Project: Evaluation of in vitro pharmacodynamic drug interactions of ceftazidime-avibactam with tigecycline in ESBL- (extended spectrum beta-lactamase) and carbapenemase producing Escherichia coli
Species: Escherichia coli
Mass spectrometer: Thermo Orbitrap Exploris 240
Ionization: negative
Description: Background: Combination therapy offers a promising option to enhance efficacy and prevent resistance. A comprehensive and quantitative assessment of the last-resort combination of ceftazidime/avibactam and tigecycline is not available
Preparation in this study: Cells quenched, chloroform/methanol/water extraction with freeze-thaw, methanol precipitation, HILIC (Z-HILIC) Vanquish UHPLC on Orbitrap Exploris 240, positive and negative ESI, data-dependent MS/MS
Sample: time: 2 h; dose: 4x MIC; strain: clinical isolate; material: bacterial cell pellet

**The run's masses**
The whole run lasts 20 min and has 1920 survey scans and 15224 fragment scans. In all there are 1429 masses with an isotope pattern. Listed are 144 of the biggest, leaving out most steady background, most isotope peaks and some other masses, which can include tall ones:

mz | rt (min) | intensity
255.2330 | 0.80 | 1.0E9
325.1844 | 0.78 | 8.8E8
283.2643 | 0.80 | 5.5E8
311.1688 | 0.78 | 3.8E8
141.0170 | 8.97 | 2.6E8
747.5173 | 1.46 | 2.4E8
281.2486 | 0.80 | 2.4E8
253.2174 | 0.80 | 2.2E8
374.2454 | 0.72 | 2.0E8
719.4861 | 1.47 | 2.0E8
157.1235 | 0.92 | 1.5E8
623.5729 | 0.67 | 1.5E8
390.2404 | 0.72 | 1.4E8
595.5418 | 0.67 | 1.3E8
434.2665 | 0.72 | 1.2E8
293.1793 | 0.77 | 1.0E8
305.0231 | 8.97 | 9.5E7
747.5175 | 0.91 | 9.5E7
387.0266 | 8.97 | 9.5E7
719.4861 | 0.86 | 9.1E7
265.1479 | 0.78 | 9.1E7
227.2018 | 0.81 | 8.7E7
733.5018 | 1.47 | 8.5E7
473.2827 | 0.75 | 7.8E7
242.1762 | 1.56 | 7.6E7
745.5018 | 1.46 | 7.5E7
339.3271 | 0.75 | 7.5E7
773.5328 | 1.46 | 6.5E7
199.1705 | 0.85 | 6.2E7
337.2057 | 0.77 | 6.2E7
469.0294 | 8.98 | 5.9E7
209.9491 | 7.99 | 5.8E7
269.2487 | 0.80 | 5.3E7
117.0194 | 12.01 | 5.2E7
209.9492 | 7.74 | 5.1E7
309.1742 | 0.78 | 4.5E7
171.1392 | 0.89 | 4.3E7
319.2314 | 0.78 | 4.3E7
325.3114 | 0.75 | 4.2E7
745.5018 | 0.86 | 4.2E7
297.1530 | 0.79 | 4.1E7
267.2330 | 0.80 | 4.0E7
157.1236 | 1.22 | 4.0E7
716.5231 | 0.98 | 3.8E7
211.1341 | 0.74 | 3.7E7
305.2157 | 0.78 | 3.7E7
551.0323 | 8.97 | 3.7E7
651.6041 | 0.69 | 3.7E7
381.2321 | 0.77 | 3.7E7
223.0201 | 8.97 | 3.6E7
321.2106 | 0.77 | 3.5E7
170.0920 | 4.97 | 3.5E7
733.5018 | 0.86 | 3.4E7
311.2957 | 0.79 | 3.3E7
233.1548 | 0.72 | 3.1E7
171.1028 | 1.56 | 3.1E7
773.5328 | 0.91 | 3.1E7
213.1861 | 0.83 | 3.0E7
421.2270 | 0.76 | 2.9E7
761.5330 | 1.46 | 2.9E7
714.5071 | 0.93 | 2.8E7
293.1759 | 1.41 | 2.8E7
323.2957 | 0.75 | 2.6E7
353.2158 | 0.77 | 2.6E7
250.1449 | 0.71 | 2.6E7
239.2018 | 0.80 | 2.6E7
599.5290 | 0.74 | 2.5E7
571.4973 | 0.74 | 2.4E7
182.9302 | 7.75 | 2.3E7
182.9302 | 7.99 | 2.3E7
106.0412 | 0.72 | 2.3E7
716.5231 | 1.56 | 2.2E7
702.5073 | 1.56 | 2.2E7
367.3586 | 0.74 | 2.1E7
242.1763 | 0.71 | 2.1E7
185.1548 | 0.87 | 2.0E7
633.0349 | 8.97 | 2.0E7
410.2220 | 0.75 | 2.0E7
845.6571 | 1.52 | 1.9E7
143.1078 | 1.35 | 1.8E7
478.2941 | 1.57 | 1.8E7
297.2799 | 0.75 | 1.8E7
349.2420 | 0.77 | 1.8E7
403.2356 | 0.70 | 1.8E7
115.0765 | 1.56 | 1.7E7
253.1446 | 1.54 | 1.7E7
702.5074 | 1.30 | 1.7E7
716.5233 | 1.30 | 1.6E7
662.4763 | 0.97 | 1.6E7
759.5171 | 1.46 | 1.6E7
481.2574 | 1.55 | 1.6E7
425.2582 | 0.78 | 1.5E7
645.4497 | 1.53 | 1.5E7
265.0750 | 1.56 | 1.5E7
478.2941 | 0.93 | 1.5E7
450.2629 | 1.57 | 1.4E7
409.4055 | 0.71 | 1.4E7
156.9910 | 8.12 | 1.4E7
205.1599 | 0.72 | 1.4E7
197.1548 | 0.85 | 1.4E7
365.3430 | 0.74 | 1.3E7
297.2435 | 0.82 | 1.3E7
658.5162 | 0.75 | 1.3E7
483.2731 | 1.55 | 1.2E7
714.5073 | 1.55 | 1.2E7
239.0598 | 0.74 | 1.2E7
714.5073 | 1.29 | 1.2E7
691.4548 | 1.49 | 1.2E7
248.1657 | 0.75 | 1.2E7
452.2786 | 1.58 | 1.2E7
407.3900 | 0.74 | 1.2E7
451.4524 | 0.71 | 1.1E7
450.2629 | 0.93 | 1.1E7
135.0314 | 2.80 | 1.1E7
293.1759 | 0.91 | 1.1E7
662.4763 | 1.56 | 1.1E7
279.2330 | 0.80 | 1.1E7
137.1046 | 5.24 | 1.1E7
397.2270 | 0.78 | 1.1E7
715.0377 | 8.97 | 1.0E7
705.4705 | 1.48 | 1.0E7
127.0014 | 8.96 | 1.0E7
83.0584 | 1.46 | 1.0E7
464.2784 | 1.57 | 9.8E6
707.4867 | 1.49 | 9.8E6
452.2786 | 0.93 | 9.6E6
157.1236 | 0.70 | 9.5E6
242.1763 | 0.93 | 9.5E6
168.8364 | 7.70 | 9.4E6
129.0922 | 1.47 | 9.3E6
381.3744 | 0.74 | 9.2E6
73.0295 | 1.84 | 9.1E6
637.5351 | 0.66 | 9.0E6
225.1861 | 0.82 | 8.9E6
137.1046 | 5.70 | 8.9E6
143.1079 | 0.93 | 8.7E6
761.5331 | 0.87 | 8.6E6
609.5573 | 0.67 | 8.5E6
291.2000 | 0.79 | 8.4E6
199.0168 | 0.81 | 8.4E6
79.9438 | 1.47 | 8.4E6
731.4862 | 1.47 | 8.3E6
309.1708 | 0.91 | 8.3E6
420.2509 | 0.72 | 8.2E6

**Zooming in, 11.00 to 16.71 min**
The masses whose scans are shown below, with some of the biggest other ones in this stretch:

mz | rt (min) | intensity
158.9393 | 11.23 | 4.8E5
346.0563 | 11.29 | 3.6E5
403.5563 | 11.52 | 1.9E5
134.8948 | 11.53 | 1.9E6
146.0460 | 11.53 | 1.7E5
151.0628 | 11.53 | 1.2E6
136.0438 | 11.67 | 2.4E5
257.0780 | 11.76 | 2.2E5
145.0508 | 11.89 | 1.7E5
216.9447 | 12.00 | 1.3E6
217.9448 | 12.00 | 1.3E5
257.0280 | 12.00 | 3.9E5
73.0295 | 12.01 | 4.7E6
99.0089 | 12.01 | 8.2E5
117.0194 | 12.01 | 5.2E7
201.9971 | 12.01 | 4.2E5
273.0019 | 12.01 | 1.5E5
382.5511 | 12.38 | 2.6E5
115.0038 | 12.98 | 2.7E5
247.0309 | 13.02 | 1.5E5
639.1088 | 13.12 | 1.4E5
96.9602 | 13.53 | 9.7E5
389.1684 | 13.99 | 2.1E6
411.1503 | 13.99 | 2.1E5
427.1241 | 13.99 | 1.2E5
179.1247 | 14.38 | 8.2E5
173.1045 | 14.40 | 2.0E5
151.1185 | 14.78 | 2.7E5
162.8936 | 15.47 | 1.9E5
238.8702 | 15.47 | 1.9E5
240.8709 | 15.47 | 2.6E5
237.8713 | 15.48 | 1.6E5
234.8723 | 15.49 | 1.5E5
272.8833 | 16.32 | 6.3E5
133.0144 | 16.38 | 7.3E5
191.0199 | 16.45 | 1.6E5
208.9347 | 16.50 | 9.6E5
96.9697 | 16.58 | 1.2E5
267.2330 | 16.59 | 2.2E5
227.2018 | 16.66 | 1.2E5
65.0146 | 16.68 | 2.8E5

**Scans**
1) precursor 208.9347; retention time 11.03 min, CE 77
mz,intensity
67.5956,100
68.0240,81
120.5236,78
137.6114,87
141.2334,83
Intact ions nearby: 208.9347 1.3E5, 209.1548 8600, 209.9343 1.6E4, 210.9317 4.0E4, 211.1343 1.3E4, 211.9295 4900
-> Ion formula probably C2H6ClO5S2-. This ion alone may not settle the call. Some main peaks are unassigned, so the spectrum may be mixed.

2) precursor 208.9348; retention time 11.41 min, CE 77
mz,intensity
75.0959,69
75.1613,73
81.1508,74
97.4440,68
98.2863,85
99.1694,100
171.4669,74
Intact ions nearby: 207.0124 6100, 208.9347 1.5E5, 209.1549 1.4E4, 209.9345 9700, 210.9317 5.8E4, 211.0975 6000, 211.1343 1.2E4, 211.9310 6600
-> Ion formula probably C2H6ClO5S2-. This ion alone may not settle the call. Some main peaks are unassigned, so the spectrum may be mixed.

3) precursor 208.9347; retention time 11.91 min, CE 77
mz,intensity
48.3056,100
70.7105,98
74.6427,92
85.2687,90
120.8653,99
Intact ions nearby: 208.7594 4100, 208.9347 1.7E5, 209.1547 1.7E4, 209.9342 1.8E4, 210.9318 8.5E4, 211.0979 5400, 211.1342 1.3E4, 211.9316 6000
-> Ion formula probably C2H6ClO5S2-. This ion alone may not settle the call. Some main peaks are unassigned, so the spectrum may be mixed.

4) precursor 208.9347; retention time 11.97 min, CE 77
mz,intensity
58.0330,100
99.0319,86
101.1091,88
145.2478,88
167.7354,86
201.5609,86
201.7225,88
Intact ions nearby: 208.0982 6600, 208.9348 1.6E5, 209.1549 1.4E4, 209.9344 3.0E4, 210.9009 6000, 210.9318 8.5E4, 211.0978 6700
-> Ion formula probably C2H6ClO5S2-. This ion alone may not settle the call. Some main peaks are unassigned, so the spectrum may be mixed.

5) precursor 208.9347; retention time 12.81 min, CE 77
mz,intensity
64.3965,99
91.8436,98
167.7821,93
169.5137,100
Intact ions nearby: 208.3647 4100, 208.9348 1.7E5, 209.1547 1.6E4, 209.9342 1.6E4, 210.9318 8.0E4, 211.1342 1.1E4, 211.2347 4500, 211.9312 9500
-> Ion formula probably C2H6ClO5S2-. This ion alone may not settle the call. Some main peaks are unassigned, so the spectrum may be mixed.

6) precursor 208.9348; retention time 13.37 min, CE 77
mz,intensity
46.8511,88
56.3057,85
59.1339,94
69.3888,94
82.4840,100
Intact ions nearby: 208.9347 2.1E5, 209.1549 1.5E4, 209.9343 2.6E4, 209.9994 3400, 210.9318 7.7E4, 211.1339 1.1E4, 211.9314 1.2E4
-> Ion formula probably C2H6ClO5S2-. This ion alone may not settle the call. Some main peaks are unassigned, so the spectrum may be mixed.

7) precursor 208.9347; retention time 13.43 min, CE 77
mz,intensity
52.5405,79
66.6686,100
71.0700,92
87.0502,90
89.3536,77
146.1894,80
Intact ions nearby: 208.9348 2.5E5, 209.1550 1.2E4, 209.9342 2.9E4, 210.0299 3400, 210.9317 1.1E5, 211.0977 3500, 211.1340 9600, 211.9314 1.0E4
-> Ion formula probably C2H6ClO5S2-. This ion alone may not settle the call. Some main peaks are unassigned, so the spectrum may be mixed.

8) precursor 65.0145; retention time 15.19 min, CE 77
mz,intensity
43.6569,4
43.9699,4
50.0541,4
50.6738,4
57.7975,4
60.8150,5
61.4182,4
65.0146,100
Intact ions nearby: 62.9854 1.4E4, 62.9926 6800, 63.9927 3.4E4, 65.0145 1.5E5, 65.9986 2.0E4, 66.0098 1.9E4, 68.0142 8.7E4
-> Ion formula C3HN2-; adduct and structure open. May be an in-source fragment.

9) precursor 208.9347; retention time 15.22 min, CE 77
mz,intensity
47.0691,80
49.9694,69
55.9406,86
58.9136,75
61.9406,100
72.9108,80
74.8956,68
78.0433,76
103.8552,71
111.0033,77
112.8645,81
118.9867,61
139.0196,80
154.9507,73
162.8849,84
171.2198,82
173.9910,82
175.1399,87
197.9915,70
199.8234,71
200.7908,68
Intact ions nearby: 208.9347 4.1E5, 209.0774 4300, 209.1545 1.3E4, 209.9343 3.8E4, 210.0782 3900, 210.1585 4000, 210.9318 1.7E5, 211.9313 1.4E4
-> Likely inorganic or metal-containing ion.

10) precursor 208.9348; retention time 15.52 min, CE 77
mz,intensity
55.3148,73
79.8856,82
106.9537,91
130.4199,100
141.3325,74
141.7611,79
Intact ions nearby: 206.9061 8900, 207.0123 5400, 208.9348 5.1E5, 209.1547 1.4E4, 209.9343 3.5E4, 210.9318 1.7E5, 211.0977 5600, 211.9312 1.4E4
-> Ion formula probably C2H6ClO5S2-. This ion alone may not settle the call. Some main peaks are unassigned, so the spectrum may be mixed.

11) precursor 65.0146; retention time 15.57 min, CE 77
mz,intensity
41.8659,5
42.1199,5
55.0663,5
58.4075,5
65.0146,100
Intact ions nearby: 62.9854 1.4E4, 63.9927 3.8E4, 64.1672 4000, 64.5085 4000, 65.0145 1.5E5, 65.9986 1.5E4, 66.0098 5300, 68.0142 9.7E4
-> Ion formula C3HN2-; adduct and structure open. This ion alone may not settle the call.

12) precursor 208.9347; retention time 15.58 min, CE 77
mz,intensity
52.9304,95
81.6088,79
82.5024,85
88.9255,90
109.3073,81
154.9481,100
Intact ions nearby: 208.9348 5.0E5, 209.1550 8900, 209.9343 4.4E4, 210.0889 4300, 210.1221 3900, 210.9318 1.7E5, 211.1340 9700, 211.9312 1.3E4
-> Ion formula probably C2H6ClO5S2-. This ion alone may not settle the call. Some main peaks are unassigned, so the spectrum may be mixed.

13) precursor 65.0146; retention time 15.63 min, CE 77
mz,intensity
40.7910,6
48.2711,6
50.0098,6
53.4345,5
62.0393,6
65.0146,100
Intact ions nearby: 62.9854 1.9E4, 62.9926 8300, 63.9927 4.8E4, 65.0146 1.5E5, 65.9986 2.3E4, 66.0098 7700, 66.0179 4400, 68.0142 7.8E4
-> Ion formula C3HN2-; adduct and structure open. This scan alone may not settle the call.

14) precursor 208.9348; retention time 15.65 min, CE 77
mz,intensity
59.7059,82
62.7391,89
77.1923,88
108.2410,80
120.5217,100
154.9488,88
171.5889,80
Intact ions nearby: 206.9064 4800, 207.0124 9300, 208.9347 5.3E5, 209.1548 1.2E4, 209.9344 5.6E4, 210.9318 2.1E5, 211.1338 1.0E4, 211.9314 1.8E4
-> Ion formula probably C2H6ClO5S2-. This ion alone may not settle the call. Some main peaks are unassigned, so the spectrum may be mixed.

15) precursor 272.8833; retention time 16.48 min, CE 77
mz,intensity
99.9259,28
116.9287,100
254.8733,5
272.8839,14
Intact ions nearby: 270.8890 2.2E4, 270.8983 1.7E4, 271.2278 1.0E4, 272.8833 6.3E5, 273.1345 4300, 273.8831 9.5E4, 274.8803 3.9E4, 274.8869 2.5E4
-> Likely inorganic or metal-containing ion. This scan alone may not settle the call.

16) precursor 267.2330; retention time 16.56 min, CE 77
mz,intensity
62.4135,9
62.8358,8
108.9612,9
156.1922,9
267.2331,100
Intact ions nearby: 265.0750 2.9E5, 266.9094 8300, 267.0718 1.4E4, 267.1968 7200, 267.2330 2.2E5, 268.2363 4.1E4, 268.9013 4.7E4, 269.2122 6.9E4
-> Ion formula probably C17H31O2-. This scan alone may not settle the call.

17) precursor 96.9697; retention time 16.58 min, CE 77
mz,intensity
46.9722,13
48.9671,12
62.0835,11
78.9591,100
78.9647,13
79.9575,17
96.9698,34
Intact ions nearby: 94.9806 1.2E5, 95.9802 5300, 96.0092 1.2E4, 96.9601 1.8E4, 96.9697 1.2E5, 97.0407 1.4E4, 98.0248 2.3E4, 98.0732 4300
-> Ion formula probably CH2ClO3-. This scan alone may not settle the call.
Peaks: 78.9591: CClO2- (loss of H2O); 96.9698: precursor
Possible structures for CH3ClO3 [M-H]- (probability): 0.21 chloromethanetriol, OC(O)(O)Cl; 0.79 none of these

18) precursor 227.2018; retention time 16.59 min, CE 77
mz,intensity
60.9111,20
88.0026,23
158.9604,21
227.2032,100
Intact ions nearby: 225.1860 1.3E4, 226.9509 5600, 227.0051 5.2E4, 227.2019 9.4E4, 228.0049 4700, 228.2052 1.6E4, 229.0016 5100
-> Ion formula probably C14H27O2-.

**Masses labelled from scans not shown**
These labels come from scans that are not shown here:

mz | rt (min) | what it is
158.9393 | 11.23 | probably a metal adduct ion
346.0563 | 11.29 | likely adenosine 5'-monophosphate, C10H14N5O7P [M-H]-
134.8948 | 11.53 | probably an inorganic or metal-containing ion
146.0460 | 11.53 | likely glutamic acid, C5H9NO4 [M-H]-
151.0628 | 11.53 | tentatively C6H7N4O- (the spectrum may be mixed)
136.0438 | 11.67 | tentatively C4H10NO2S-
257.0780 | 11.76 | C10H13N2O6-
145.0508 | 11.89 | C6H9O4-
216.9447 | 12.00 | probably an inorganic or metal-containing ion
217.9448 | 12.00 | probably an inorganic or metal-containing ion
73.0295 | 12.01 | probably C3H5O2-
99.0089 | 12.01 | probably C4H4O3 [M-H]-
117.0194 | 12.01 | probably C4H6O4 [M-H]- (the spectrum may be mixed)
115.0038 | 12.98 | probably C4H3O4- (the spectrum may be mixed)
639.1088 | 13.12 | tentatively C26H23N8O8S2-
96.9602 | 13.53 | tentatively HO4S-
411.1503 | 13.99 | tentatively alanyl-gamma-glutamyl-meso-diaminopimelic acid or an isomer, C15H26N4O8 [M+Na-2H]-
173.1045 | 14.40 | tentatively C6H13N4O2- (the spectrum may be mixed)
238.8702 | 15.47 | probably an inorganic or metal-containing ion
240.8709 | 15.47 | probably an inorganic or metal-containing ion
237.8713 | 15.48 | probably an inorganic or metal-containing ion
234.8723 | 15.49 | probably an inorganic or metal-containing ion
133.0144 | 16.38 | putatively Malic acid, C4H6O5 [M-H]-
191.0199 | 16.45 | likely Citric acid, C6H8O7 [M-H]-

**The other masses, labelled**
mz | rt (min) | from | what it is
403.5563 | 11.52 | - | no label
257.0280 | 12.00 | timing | probably [2M+Na-2H]- of the molecule that gives 117.0194 (C4H6O4)
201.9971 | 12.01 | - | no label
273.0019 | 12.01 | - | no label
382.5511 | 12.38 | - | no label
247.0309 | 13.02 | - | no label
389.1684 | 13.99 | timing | probably [M-H]- of the molecule that gives 411.1503 (C15H26N4O8)
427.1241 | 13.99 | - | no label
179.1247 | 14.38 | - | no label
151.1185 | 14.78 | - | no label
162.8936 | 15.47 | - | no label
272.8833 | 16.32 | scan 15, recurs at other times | probably an inorganic or metal-containing ion (perhaps background, or a peak's tail)
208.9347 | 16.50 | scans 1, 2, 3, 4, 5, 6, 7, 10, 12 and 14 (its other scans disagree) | tentatively C2H6ClO5S2- (the spectrum may be mixed)
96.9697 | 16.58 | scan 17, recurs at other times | tentatively CH2ClO3- (perhaps background, or a peak's tail)
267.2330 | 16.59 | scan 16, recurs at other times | tentatively C17H31O2- (perhaps background, or a peak's tail)
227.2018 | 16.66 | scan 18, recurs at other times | tentatively C14H27O2- (perhaps background, or a peak's tail)
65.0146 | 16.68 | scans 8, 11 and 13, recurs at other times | probably C3HN2- (perhaps background, or a peak's tail)

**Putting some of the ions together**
- At 12.01 min, 2 masses probably come from one molecule, C4H6O4: 117.0194 [M-H]- and 257.0280 [2M+Na-2H]-.
- At 13.99 min, 2 masses probably come from one molecule, tentatively alanyl-gamma-glutamyl-meso-diaminopimelic acid or an isomer (C15H26N4O8): 411.1503 [M+Na-2H]- and 389.1684 [M-H]-.